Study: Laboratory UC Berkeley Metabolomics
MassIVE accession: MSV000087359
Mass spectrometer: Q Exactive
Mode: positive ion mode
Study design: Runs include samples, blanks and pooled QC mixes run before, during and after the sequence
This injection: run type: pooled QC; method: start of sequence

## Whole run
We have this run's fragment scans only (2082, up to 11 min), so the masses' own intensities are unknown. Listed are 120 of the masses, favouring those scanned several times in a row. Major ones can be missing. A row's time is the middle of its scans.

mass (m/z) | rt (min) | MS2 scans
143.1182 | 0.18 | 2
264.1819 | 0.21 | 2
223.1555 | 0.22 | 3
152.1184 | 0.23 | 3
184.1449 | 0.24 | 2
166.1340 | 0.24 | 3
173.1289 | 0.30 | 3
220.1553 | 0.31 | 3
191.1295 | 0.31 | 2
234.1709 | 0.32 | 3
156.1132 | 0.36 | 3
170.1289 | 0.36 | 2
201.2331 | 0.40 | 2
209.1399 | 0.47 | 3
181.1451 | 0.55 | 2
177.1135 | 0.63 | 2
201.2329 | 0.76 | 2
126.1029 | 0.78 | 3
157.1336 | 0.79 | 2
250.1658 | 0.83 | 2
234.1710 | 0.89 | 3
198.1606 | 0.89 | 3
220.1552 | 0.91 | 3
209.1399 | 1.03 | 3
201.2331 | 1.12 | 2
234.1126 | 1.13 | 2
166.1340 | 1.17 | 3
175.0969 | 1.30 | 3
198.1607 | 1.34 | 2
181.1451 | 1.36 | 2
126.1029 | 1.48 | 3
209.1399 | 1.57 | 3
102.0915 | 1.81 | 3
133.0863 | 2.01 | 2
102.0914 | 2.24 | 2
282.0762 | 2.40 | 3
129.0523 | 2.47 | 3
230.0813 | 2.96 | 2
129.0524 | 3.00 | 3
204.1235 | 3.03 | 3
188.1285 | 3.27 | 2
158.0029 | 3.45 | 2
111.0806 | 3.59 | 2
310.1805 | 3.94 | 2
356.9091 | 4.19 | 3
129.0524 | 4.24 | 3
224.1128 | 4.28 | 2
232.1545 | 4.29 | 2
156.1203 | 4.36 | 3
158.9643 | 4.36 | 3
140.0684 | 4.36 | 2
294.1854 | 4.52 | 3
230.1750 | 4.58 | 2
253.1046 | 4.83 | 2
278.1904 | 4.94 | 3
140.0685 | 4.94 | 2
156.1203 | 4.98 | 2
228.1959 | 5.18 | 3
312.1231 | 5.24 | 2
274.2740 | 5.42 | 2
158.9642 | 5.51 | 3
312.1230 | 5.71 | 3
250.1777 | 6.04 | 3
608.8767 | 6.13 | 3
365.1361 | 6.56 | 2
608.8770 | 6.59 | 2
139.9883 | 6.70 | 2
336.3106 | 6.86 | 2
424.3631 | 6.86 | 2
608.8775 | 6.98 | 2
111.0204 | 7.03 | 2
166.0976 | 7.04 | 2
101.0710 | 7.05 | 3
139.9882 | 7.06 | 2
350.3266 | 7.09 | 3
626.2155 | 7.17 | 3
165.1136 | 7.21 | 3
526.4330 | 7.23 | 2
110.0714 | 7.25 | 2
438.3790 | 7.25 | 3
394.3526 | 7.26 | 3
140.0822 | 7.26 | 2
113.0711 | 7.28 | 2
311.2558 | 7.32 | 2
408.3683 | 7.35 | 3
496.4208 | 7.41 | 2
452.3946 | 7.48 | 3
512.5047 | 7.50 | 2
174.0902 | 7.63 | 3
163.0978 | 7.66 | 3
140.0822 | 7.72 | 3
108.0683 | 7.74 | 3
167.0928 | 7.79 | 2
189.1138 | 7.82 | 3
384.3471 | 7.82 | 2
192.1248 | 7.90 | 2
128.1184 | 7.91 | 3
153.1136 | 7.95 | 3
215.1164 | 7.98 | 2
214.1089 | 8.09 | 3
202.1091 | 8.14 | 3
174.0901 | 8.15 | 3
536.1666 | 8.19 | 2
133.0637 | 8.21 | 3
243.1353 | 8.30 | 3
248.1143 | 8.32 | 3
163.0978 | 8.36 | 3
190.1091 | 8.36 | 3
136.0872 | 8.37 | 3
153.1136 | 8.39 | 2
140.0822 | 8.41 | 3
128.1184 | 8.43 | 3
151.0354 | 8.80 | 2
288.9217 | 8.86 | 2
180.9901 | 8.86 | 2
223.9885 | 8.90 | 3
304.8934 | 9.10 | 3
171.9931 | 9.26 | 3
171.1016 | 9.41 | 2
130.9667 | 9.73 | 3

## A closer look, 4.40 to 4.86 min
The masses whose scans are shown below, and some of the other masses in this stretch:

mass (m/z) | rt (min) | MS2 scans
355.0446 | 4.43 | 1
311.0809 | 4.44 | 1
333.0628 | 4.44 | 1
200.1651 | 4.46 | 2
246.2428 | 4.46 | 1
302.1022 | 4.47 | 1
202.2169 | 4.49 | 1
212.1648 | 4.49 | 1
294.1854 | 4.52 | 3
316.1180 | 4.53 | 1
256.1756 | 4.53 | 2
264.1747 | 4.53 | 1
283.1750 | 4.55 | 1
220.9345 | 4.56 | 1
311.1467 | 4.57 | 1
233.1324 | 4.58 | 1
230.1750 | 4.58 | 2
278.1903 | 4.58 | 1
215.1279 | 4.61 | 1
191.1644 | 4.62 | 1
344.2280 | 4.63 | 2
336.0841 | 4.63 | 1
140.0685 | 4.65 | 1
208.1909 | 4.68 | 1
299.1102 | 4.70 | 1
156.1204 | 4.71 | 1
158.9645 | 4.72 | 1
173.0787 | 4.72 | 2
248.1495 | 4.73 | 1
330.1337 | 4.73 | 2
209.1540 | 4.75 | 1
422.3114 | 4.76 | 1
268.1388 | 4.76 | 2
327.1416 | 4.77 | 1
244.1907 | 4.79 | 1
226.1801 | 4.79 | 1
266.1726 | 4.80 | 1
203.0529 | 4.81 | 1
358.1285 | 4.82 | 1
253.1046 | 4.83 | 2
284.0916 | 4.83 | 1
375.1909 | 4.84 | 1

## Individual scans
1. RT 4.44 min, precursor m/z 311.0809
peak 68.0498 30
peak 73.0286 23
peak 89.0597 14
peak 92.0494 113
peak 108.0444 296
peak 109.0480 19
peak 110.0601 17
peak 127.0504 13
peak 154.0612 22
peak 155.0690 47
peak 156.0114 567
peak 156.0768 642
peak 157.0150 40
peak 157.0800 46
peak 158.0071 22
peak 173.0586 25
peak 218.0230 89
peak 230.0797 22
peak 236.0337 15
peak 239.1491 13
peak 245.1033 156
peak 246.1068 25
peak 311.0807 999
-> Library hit: Sulfadimethoxine; C12H14N4O4S; [M+H]+; O(C)c1cc(NS(=O)(=O)c2ccc(N)cc2)nc(OC)n1. The isomer Sulfadoxine (COc1ncnc(NS(=O)(=O)c2ccc(N)cc2)c1OC) fits about as well.
Assigned peaks: m/z 92.0494 C6H6N+; m/z 108.0444 C6H6NO+; m/z 110.0601 C6H8NO+; m/z 127.0504 C5H7N2O2+ (loss of C7H8N2O2S); m/z 154.0612 C6H8N3O2+ (loss of C6H7NO2S); m/z 156.0114 C6H6NO2S+ (loss of C6H9N3O2); m/z 156.0768 C6H10N3O2+ (loss of C6H5NO2S); m/z 218.0230 C6H8N3O4S+ (loss of C6H7N); m/z 245.1033 C12H13N4O2+ (loss of H2O2S); m/z 311.0807 C12H15N4O4S+ precursor

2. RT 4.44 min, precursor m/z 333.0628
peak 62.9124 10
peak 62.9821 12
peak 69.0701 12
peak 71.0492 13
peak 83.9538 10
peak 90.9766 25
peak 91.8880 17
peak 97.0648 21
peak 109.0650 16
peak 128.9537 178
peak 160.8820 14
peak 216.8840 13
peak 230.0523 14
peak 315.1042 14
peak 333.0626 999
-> Appears at about the same time as scan 1, and the two masses fit one molecule, C12H14N4O4S, as [M+H]+ there and [M+Na]+ here. The ion is then C12H14N4NaO4S+.

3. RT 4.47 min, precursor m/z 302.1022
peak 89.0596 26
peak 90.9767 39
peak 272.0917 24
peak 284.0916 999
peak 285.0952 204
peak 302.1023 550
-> Ion formula C16H16NO5+; adduct and structure open. (p = 0.97).
Assigned peaks: m/z 284.0916 C16H14NO4+ (loss of H2O); m/z 302.1023 C16H16NO5+ precursor

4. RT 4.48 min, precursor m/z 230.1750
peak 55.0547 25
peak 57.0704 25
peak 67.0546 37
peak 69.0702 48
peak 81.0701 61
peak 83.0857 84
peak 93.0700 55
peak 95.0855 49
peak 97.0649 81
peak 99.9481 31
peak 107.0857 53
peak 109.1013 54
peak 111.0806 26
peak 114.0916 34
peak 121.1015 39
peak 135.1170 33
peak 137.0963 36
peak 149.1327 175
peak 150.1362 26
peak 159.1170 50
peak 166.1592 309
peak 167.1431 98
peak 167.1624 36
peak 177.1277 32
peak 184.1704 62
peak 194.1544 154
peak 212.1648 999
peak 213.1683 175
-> Likely formula C12H23NO3 ([M+H]+, ion C12H24NO3+). (p = 0.96).
Assigned peaks: m/z 69.0702 C5H9+ (loss of C7H15NO3); m/z 81.0701 C6H9+ (loss of C6H15NO3); m/z 83.0857 C6H11+ (loss of C6H13NO3); m/z 93.0700 C7H9+; m/z 95.0855 C7H11+ (loss of C5H13NO3); m/z 97.0649 C6H9O+ (loss of C6H15NO2); m/z 107.0857 C8H11+; m/z 109.1013 C8H13+ (loss of C4H11NO3); m/z 149.1327 C11H17+; m/z 159.1170 C12H15+; m/z 166.1592 C11H20N+ (loss of CH2O2 + H2O); m/z 167.1431 C11H19O+ (loss of CH5NO2); m/z 184.1704 C11H22NO+ (loss of CH2O2); m/z 194.1544 C12H20NO+ (loss of 2 H2O); m/z 212.1648 C12H22NO2+ (loss of H2O)
Structure candidates for C12H23NO3 [M+H]+, most likely first: 12-amino-12-oxododecanoic acid, NC(=O)CCCCCCCCCCC(=O)O (in silico) (0.21); not listed (0.79)

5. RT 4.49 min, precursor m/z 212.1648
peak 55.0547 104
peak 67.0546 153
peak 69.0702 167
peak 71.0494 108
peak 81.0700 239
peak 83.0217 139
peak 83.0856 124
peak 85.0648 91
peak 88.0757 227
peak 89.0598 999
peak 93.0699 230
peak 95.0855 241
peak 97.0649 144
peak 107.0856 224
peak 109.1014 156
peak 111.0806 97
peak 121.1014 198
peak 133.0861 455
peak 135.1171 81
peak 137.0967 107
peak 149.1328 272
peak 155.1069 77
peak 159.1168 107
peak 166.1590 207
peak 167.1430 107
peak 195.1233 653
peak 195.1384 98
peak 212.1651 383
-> Ion formula C12H22NO2+; adduct and structure open. (p = 0.99).
Assigned peaks: m/z 55.0547 C4H7+ (loss of C8H15NO2); m/z 67.0546 C5H7+ (loss of C7H15NO2); m/z 69.0702 C5H9+ (loss of C7H13NO2); m/z 71.0494 C4H7O+ (loss of C8H15NO); m/z 81.0700 C6H9+ (loss of C6H13NO2); m/z 83.0856 C6H11+ (loss of C6H11NO2); m/z 85.0648 C5H9O+ (loss of C7H13NO); m/z 88.0757 C4H10NO+ (loss of C8H12O); m/z 93.0699 C7H9+ (loss of C5H13NO2); m/z 95.0855 C7H11+ (loss of C5H11NO2); m/z 97.0649 C6H9O+ (loss of C6H13NO); m/z 107.0856 C8H11+ (loss of C4H11NO2); m/z 109.1014 C8H13+ (loss of C4H9NO2); m/z 111.0806 C7H11O+ (loss of C5H11NO); m/z 121.1014 C9H13+ (loss of C3H9NO2); m/z 135.1171 C10H15+ (loss of C2H7NO2); m/z 137.0967 C9H13O+ (loss of C3H9NO); m/z 149.1328 C11H17+ (loss of CH5NO2); m/z 155.1069 C9H15O2+ (loss of C3H7N); m/z 159.1168 C12H15+ (loss of 2 H2O + NH3); m/z 166.1590 C11H20N+ (loss of CH2O2); m/z 167.1430 C11H19O+ (loss of CH3NO); m/z 195.1384 C12H19O2+ (loss of NH3); m/z 212.1651 C12H22NO2+ precursor

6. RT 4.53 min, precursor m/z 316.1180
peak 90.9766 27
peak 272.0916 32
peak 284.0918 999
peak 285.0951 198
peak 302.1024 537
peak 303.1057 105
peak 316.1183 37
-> Likely formula C17H17NO5 ([M+H]+, ion C17H18NO5+). (p = 0.98).
Assigned peaks: m/z 284.0918 C16H14NO4+ (loss of CH4O); m/z 302.1024 C16H16NO5+ (loss of CH2); m/z 316.1183 C17H18NO5+ precursor

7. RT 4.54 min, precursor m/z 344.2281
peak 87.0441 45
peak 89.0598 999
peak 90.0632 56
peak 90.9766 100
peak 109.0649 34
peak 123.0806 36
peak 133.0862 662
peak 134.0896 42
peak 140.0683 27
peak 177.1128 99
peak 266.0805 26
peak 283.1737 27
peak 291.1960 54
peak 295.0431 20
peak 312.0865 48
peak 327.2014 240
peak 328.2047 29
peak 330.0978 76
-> C14H30O8, seen as [M+NH4]+; assigned to heptaethylene glycol, OCCOCCOCCOCCOCCOCCOCCO. (p = 0.93).
Assigned peaks: m/z 87.0441 C4H7O2+; m/z 89.0598 C4H9O2+ (piece *CCOCCO); m/z 133.0862 C6H13O3+ (piece *CCOCCOCCO); m/z 177.1128 C8H17O4+ (piece *CCOCCOCCOCCO); m/z 327.2014 C14H31O8+ (loss of NH3)
Structure candidates for C14H30O8 [M+NH4]+, most likely first: heptaethylene glycol, OCCOCCOCCOCCOCCOCCOCCO (0.93); not listed (0.07)

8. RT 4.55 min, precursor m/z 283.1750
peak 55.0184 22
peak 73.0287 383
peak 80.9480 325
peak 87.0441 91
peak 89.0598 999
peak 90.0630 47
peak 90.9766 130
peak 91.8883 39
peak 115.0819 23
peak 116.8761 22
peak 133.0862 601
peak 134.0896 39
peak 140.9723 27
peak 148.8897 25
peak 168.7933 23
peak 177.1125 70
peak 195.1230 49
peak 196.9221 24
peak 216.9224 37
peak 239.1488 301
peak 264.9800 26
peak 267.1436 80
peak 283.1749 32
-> [M+H]+ of C12H26O7. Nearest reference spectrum Hexaethylene glycol, OCCOCCOCCOCCOCCOCCO; the fit is partial, so an isomer is as likely.
Assigned peaks: m/z 87.0441 C4H7O2+; m/z 89.0598 C4H9O2+ (loss of C8H18O5); m/z 133.0862 C6H13O3+ (loss of C6H14O4); m/z 177.1125 C8H17O4+ (loss of C4H10O3); m/z 195.1230 C8H19O5+ (loss of C4H8O2); m/z 239.1488 C10H23O6+ (loss of C2H4O); m/z 283.1749 C12H27O7+ precursor

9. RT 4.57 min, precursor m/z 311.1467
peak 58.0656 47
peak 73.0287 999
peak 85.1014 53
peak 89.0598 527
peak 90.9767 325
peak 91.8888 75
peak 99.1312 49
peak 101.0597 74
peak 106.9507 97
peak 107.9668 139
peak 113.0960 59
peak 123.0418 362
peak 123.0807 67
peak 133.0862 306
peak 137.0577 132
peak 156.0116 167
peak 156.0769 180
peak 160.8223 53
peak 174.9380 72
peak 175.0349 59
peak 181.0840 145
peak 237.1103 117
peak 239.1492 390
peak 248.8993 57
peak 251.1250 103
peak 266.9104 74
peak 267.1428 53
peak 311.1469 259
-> Best ion formula, uncertain: C14H24NaO6+. (p = 0.83).
Assigned peaks: m/z 73.0287 C3H5O2+; m/z 85.1014 C6H13+; m/z 89.0598 C4H9O2+; m/z 101.0597 C5H9O2+; m/z 113.0960 C7H13O+ (loss of C7H11NaO5); m/z 123.0418 C5H8NaO2+ (loss of C9H16O4); m/z 123.0807 C8H11O+ (loss of C6H13NaO5); m/z 133.0862 C6H13O3+ (loss of C8H11NaO3); m/z 137.0577 C6H10NaO2+ (loss of C8H14O4); m/z 181.0840 C8H14NaO3+ (loss of C6H10O3); m/z 237.1103 C11H18NaO4+ (loss of C3H6O2); m/z 239.1492 C10H23O6+ (loss of C4HNa); m/z 251.1250 C12H20NaO4+ (loss of C2H4O2); m/z 311.1469 C14H24NaO6+ precursor

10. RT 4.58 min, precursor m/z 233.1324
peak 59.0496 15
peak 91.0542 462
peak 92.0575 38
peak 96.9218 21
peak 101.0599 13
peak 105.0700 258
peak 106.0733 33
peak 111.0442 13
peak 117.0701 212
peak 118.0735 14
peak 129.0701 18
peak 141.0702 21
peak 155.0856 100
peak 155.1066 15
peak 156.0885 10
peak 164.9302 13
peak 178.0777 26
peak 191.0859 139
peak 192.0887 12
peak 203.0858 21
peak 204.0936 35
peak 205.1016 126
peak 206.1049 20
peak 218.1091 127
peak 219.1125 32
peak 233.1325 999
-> Ion formula C18H17+; adduct and structure open. (p = 1.00).
Assigned peaks: m/z 91.0542 C7H7+ (loss of C11H10); m/z 105.0700 C8H9+ (loss of C10H8); m/z 117.0701 C9H9+ (loss of C9H8); m/z 141.0702 C11H9+ (loss of C7H8); m/z 155.0856 C12H11+ (loss of C6H6); m/z 191.0859 C15H11+ (loss of C3H6); m/z 203.0858 C16H11+ (loss of C2H6); m/z 205.1016 C16H13+ (loss of C2H4); m/z 218.1091 C17H14+•; m/z 233.1325 C18H17+ precursor

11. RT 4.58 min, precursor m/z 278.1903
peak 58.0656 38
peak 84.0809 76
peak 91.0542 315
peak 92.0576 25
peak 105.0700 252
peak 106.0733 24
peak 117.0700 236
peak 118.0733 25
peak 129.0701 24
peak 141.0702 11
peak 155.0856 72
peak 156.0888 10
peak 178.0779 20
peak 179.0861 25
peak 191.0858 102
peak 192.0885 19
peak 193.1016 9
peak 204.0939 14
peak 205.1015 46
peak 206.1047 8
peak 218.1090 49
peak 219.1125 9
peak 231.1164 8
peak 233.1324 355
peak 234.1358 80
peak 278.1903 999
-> Neutral formula C20H23N ([M+H]+); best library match Amitriptyline, SMILES CN(C)CCC=C1c2ccccc2CCc2ccccc21.
Assigned peaks: m/z 58.0656 C3H8N+ dimethyliminium; m/z 84.0809 C5H10N+ (loss of C15H14); m/z 91.0542 C7H7+ benzyl/tropylium; m/z 105.0700 C8H9+ (loss of C12H15N); m/z 117.0700 C9H9+ (loss of C11H15N); m/z 129.0701 C10H9+ (loss of C10H15N); m/z 141.0702 C11H9+ (loss of C9H15N); m/z 155.0856 C12H11+ (loss of C8H13N); m/z 179.0861 C14H11+ (loss of C6H13N); m/z 191.0858 C15H11+ (loss of C5H13N); m/z 193.1016 C15H13+ (loss of C5H11N); m/z 205.1015 C16H13+ (piece *C=C1c2ccccc2CCc2ccccc21); m/z 218.1090 C17H14+•; m/z 233.1324 C18H17+ (loss of C2H7N); m/z 278.1903 C20H24N+ precursor

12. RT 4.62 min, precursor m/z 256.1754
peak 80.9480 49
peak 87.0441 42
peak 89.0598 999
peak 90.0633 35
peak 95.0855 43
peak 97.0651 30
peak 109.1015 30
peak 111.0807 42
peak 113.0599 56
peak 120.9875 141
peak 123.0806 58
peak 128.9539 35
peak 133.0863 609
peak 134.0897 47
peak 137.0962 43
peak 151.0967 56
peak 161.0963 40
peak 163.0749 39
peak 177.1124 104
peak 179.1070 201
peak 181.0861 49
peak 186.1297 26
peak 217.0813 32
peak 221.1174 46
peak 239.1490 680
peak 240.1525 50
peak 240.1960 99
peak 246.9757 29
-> [M+NH4]+ of C10H22O6, probably pentaethylene glycol, OCCOCCOCCOCCOCCO. (p = 0.87).
Assigned peaks: m/z 87.0441 C4H7O2+; m/z 89.0598 C4H9O2+ (piece *CCOCCO); m/z 95.0855 C7H11+; m/z 111.0807 C7H11O+; m/z 113.0599 C6H9O2+; m/z 123.0806 C8H11O+; m/z 133.0863 C6H13O3+ (piece *CCOCCOCCO); m/z 137.0962 C9H13O+; m/z 151.0967 C6H15O4+ (piece *OCCOCCOCCO); m/z 177.1124 C8H17O4+ (piece *CCOCCOCCOCCO); m/z 239.1490 C10H23O6+ (loss of NH3)
Structure candidates for C10H22O6 [M+NH4]+, most likely first: pentaethylene glycol, OCCOCCOCCOCCOCCO (0.87); not listed (0.13)

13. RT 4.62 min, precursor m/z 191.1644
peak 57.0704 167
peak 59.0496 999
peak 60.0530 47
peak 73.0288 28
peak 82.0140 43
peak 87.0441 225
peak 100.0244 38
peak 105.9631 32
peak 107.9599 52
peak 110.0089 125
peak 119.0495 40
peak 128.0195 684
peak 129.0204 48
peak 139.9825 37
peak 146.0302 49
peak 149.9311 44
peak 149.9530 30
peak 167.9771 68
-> Likely formula C10H22O3 ([M+H]+, ion C10H23O3+). (p = 0.90).
Assigned peaks: m/z 57.0704 C4H9+ (loss of C6H14O3); m/z 59.0496 C3H7O+ (loss of C7H16O2); m/z 87.0441 C4H7O2+
Structure candidates for C10H22O3 [M+H]+, most likely first: 1-(1-butoxypropan-2-yloxy)propan-2-ol, CCCCOCC(C)OCC(C)O (0.27); 2-(2-butoxypropoxy)propan-1-ol, CCCCOC(C)COC(C)CO (0.05); 3-(3-butoxypropoxy)propan-1-ol, CCCCOCCCOCCCO (in silico) (0.03); 1-(2-butoxypropoxy)propan-2-ol, CCCCOC(C)COCC(C)O (0.03); not listed (0.62)

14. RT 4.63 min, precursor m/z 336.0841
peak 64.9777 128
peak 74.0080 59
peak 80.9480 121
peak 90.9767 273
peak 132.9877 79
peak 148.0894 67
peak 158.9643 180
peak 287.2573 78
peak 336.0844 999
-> Ion formula C17H15NNaO5+; adduct and structure open. This ion alone may not settle the call.

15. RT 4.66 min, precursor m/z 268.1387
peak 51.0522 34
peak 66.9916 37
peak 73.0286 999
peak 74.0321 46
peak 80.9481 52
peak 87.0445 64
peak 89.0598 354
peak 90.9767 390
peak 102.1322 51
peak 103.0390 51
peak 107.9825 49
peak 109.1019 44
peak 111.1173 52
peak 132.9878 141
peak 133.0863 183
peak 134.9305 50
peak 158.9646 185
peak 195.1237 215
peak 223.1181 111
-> Mass differences fit CH3NO to 223.1181. Fragments with one fitting formula: 133.0863 C6H13O3+, 111.1173 C8H15+, 103.0390 C4H7O3+, 89.0598 C4H9O2+, 87.0445 C4H7O2+, 73.0286 C3H5O2+.

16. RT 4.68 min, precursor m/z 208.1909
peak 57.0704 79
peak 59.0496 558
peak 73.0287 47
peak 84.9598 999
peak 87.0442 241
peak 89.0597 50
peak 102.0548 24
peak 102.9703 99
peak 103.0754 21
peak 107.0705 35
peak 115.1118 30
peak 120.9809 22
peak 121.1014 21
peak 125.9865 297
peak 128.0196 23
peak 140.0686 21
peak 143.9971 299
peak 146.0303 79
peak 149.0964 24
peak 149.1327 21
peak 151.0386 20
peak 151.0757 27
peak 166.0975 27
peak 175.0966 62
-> Elutes with scan 13, and the two masses fit one molecule, C10H22O3, as [M+H]+ there and [M+NH4]+ here. That would make the ion C10H26NO3+.

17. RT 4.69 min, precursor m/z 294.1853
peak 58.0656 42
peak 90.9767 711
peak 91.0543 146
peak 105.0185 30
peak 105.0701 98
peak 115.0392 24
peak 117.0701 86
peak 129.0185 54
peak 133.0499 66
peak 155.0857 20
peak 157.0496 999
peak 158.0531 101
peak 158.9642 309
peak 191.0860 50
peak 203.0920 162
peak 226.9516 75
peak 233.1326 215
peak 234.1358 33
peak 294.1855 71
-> Ion formula C20H24NO+; adduct and structure open. Much of the strong signal is not assigned to this ion.

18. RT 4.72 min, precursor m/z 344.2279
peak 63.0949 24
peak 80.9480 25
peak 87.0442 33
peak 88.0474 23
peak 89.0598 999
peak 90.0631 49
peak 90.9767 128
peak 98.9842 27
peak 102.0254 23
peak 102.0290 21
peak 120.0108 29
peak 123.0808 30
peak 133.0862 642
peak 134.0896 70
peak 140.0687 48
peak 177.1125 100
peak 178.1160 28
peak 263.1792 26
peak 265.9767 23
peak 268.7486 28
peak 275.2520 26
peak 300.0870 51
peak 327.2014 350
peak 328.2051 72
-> C14H30O8, seen as [M+NH4]+; assigned to heptaethylene glycol, OCCOCCOCCOCCOCCOCCOCCO. (p = 0.93). Likely class: Organooxygen compounds.
Assigned peaks: m/z 89.0598 C4H9O2+ (piece *CCOCCO); m/z 133.0862 C6H13O3+ (piece *CCOCCOCCO); m/z 177.1125 C8H17O4+ (piece *CCOCCOCCOCCO); m/z 327.2014 C14H31O8+ (loss of NH3)
Structure candidates for C14H30O8 [M+NH4]+, most likely first: heptaethylene glycol, OCCOCCOCCOCCOCCOCCOCCO (0.93); not listed (0.07)

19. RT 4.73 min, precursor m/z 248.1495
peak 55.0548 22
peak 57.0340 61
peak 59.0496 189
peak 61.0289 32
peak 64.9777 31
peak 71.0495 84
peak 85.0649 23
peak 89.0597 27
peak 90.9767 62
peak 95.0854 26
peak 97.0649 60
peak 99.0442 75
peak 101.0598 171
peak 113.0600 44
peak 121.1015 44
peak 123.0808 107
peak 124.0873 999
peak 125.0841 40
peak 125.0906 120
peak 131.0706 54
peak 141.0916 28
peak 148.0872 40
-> Best ion formula, uncertain: C12H26NS2+. The call may need more than this one scan. Much of the strong signal is not assigned to this ion.

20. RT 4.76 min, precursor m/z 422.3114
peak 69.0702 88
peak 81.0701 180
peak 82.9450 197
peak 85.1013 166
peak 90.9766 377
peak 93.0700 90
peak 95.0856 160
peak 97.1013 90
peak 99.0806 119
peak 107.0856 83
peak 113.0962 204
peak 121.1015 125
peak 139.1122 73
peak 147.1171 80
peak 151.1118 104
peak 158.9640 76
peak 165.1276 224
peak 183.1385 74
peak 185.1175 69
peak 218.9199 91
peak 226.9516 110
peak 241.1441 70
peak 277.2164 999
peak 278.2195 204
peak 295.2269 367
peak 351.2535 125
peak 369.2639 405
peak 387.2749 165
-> A weak lead: MG 18:1;O3, C21H40O7, [M+NH4]+. (p = 0.50).
Assigned peaks: m/z 69.0702 C5H9+; m/z 81.0701 C6H9+; m/z 85.1013 C6H13+; m/z 93.0700 C7H9+; m/z 95.0856 C7H11+; m/z 97.1013 C7H13+; m/z 99.0806 C6H11O+; m/z 107.0856 C8H11+; m/z 113.0962 C7H13O+; m/z 121.1015 C9H13+; m/z 139.1122 C9H15O+; m/z 147.1171 C11H15+; m/z 151.1118 C10H15O+; m/z 165.1276 C11H17O+; m/z 183.1385 C11H19O2+; m/z 185.1175 C10H17O3+; m/z 277.2164 C18H29O2+; m/z 295.2269 C18H31O3+; m/z 351.2535 C21H35O4+; m/z 369.2639 C21H37O5+ (loss of 2 H2O + NH3); m/z 387.2749 C21H39O6+ (loss of H2O + NH3)

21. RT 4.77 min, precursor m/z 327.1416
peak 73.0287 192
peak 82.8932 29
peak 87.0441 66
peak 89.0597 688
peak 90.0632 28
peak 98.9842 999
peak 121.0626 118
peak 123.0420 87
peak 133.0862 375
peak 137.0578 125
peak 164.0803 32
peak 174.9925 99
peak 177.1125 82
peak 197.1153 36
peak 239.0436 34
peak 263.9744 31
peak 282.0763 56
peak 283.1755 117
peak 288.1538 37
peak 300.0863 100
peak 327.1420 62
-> Best ion formula, uncertain: C14H24NaO7+. This ion alone may not settle the call. (p = 0.74).
Assigned peaks: m/z 73.0287 C3H5O2+; m/z 87.0441 C4H7O2+; m/z 89.0597 C4H9O2+; m/z 121.0626 C6H10NaO+; m/z 123.0420 C5H8NaO2+; m/z 133.0862 C6H13O3+ (loss of C8H11NaO4); m/z 137.0578 C6H10NaO2+ (loss of C8H14O5); m/z 177.1125 C8H17O4+ (loss of C6H7NaO3); m/z 327.1420 C14H24NaO7+ precursor

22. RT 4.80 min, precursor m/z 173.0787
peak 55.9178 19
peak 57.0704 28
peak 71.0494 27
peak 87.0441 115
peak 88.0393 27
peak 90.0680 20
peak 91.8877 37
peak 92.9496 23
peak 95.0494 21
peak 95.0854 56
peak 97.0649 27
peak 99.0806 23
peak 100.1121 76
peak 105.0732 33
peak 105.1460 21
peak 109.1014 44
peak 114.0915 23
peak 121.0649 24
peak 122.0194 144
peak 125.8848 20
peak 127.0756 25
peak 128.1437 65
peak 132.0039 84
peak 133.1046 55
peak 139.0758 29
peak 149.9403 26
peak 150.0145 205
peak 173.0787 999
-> Ion formula C6H14NaO4+; adduct and structure open. This ion alone may not settle the call.

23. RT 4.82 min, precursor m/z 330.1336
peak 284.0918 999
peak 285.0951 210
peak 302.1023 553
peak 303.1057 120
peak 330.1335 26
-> Likely formula C18H19NO5 ([M+H]+, ion C18H20NO5+). (p = 0.98).
Assigned peaks: m/z 284.0918 C16H14NO4+ (loss of C2H6O); m/z 302.1023 C16H16NO5+ (loss of C2H4); m/z 330.1335 C18H20NO5+ precursor

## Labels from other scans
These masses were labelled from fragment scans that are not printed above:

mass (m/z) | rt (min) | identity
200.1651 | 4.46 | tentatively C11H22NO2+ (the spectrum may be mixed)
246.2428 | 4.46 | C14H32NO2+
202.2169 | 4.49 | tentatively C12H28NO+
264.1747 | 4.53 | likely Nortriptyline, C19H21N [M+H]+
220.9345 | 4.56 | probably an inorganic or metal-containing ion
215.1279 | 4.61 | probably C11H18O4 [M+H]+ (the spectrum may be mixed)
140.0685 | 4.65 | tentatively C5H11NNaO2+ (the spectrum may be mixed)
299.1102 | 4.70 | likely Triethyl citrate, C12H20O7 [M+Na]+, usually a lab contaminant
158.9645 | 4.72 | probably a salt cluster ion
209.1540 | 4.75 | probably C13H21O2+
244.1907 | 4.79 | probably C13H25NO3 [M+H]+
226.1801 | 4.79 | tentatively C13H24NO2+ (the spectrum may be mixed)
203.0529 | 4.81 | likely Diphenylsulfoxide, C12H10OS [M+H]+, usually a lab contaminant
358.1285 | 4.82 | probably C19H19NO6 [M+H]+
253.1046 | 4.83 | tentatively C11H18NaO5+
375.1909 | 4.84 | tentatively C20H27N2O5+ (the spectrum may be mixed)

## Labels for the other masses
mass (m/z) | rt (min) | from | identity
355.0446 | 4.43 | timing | probably [M+2Na-H]+ of the molecule that gives 311.0809 (putatively Sulfadimethoxine or an isomer), often an added standard
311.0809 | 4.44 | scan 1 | putatively Sulfadimethoxine or an isomer, C12H14N4O4S [M+H]+, often an added standard
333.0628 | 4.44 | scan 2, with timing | probably [M+Na]+ of the molecule that gives 311.0809 (putatively Sulfadimethoxine or an isomer), often an added standard
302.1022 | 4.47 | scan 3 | C16H16NO5+
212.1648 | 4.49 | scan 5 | C12H22NO2+
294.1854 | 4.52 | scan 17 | probably C20H24NO+ (the spectrum may be mixed)
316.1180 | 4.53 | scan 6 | probably C17H17NO5 [M+H]+
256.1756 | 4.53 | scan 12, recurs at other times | likely pentaethylene glycol, C10H22O6 [M+NH4]+, usually a lab contaminant (perhaps background, or a peak's tail)
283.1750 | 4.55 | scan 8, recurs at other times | tentatively Hexaethylene glycol or an isomer, C12H26O7 [M+H]+, usually a lab contaminant (perhaps background, or a peak's tail)
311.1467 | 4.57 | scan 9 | tentatively C14H24NaO6+
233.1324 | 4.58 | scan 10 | C18H17+
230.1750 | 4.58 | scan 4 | probably C12H23NO3 [M+H]+
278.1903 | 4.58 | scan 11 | putatively Amitriptyline, C20H23N [M+H]+
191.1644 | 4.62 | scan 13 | probably C10H22O3 [M+H]+
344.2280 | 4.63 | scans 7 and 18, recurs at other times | heptaethylene glycol, C14H30O8 [M+NH4]+, usually a lab contaminant (perhaps background, or a peak's tail)
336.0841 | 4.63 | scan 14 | probably C17H15NNaO5+
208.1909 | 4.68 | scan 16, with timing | probably [M+NH4]+ of the molecule that gives 191.1644 (C10H22O3)
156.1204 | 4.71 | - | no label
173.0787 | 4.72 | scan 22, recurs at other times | probably C6H14NaO4+ (perhaps background, or a peak's tail)
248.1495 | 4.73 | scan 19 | tentatively C12H26NS2+ (the spectrum may be mixed)
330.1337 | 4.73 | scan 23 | probably C18H19NO5 [M+H]+
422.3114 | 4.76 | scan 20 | tentatively MG 18:1;O3, C21H40O7 [M+NH4]+
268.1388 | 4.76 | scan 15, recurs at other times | no label (perhaps background, or a peak's tail)
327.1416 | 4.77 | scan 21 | tentatively C14H24NaO7+
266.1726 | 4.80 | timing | probably [M+Na]+ of the molecule that gives 244.1907 (C13H25NO3)
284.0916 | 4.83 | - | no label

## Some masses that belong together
- At 4.44 min, 3 masses probably come from one molecule, putatively Sulfadimethoxine or an isomer (C12H14N4O4S), often an added standard: 311.0809 [M+H]+, 333.0628 [M+Na]+ and 355.0446 [M+2Na-H]+.
- At 4.62 min, 2 masses probably come from one molecule, C10H22O3: 191.1644 [M+H]+ and 208.1909 [M+NH4]+.
- At 4.79 min, 2 masses probably come from one molecule, C13H25NO3: 244.1907 [M+H]+ and 266.1726 [M+Na]+.